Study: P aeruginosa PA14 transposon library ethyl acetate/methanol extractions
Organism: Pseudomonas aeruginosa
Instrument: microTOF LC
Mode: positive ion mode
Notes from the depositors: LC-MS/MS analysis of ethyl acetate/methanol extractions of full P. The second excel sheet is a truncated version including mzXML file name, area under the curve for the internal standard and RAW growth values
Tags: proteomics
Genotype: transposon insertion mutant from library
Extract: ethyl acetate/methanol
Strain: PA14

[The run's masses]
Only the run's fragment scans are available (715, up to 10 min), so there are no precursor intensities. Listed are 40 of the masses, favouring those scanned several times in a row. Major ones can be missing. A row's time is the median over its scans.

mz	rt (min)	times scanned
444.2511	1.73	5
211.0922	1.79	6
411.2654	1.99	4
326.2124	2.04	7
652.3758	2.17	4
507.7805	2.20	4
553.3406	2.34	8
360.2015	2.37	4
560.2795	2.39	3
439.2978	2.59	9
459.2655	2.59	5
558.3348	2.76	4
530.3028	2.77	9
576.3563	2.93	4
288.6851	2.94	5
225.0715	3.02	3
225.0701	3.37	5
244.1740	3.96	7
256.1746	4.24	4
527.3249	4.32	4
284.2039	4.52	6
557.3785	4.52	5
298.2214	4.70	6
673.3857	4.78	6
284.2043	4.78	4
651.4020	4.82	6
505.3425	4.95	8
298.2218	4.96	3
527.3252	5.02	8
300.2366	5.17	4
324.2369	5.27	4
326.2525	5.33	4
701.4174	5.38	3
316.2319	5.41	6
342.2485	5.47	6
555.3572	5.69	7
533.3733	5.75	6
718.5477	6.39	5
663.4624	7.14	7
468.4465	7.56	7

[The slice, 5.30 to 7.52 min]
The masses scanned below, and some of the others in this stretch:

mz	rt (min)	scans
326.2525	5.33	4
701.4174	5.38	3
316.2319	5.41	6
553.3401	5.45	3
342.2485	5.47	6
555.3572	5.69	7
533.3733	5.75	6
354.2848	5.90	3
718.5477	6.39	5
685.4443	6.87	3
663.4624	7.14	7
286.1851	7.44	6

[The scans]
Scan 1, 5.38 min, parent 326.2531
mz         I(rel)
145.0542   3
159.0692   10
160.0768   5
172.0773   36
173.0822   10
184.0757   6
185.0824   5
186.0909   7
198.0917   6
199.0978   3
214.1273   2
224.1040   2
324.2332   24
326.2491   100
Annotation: C22H32NO+; most likely C22H31NO as [M+H]+. No structure assigned. Confidence 0.93. Class: Quinolines and derivatives.
Peaks: 160.0768 C10H10NO+ (loss of C12H22); 172.0773 C11H10NO+ (loss of C11H22); 184.0757 C12H10NO+ (loss of C10H22); 186.0909 C12H12NO+ (loss of C10H20); 198.0917 C13H12NO+ (loss of C9H20); 326.2491 precursor

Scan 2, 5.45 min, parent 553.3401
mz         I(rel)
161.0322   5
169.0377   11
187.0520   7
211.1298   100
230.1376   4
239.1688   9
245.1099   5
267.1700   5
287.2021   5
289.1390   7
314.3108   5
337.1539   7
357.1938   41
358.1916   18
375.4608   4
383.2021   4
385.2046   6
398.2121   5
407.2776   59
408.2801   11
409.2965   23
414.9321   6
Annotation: C28H50NaO9+; most likely C28H50O9 as [M+Na]+. No structure assigned. Confidence 0.95. Class: Fatty Acyls.
Peaks: 211.1298 C10H20NaO3+; 287.2021 C19H27O2+; 289.1390 C15H22NaO4+; 357.1938 C18H29O7+ (loss of C10H21NaO2); 407.2776 C22H40NaO5+ (loss of C6H10O4)
Ranked candidates for C28H50O9 [M+Na]+: 20% CCCCCCC=CCC(CC(=O)OC(CCCCCCC)CC(=O)O)OC1OC(C)C(O)C(O)C1O; 6% CCCCCCCC=CC(CC(=O)O)OC(=O)CC(CCCCCCC)OC1OC(C)C(O)C(O)C1O (in silico); 74% none of these

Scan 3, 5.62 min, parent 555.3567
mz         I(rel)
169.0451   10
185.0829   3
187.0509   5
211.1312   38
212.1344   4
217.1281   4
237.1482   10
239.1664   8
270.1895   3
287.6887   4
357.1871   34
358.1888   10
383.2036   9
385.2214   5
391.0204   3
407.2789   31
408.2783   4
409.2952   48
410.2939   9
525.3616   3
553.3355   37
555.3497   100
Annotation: C28H52NaO9+; most likely C28H52O9 as [M+Na]+. No structure assigned. Confidence 0.97. Class: Fatty Acyls.
Peaks: 169.0451 C6H10NaO4+; 185.0829 C9H13O4+; 239.1664 C14H23O3+; 383.2036 C18H32NaO7+ (loss of C10H20O2); 407.2789 C22H40NaO5+ (loss of C6H12O4); 555.3497 precursor
Ranked candidates for C28H52O9 [M+Na]+: 44% CCCCCCCCCC(CC(=O)O)OC(=O)CC(CCCCCCC)OC1OC(C)C(O)C(O)C1O; 11% CCCCCCCCCC(CC(=O)OC(CCCCCCC)CC(=O)O)OC1OC(C)C(O)C(O)C1O; 45% none of these

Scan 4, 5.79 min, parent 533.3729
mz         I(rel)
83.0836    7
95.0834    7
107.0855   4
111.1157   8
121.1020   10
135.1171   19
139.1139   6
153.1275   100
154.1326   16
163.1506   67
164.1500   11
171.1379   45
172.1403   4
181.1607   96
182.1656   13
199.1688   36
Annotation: Appears at about the same time as scan 3, and the two masses fit one molecule, C28H52O9, as [M+Na]+ there and [M+H]+ here. [M+H]+ of C28H52O9; a weak lead is CCCCCCCCCC(CC(=O)OC(CCCCCCC)CC(=O)O)OC1OC(C)C(O)C(O)C1O or something close to it. Confidence 0.52. Class: Fatty Acyls.
Peaks: 83.0836 C6H11+; 107.0855 C8H11+; 111.1157 C8H15+; 121.1020 C9H13+; 135.1171 C10H15+; 153.1275 C10H17O+; 171.1379 C10H19O2+; 181.1607 C12H21O+; 199.1688 C12H23O2+
Ranked candidates for C28H52O9 [M+H]+: 26% CCCCCCCCCC(CC(=O)OC(CCCCCCC)CC(=O)O)OC1OC(C)C(O)C(O)C1O; 18% CCCCCCCCCC(CC(=O)O)OC(=O)CC(CCCCCCC)OC1OC(C)C(O)C(O)C1O; 56% none of these

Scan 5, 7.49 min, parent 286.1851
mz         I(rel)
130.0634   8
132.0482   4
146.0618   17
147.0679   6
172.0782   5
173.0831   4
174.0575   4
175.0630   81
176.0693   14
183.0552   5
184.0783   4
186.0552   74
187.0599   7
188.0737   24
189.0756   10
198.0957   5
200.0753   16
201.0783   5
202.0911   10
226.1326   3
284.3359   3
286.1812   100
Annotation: C18H24NO2+; most likely C18H23NO2 as [M+H]+. No structure assigned. Confidence 0.95. Class: Quinolines and derivatives.
Peaks: 130.0634 C9H8N+ (loss of C9H16O2); 146.0618 C9H8NO+ (loss of C9H16O); 186.0552 C11H8NO2+ (loss of C7H16); 286.1812 precursor

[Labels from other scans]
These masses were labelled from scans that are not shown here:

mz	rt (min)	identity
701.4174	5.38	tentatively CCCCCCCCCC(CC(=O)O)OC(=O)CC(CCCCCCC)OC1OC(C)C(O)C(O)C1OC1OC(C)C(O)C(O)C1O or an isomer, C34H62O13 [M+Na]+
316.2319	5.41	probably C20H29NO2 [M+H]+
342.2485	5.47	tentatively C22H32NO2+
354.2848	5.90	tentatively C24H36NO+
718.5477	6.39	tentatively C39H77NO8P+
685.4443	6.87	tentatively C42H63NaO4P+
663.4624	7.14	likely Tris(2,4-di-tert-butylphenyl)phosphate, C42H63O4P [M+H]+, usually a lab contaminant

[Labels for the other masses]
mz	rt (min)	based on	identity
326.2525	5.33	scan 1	probably C22H31NO [M+H]+
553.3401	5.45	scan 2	probably C28H50O9 [M+Na]+
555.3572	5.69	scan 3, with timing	probably [M+Na]+ of the molecule that gives 533.3733 (C28H52O9)
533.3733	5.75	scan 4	tentatively CCCCCCCCCC(CC(=O)OC(CCCCCCC)CC(=O)O)OC1OC(C)C(O)C(O)C1O or an isomer, C28H52O9 [M+H]+
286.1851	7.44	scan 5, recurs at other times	probably C18H23NO2 [M+H]+ (perhaps background, or a peak's tail)

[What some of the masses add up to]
- At 5.75 min, 2 masses probably come from one molecule, tentatively CCCCCCCCCC(CC(=O)OC(CCCCCCC)CC(=O)O)OC1OC(C)C(O)C(O)C1O or an isomer (C28H52O9): 533.3733 [M+H]+ and 555.3572 [M+Na]+.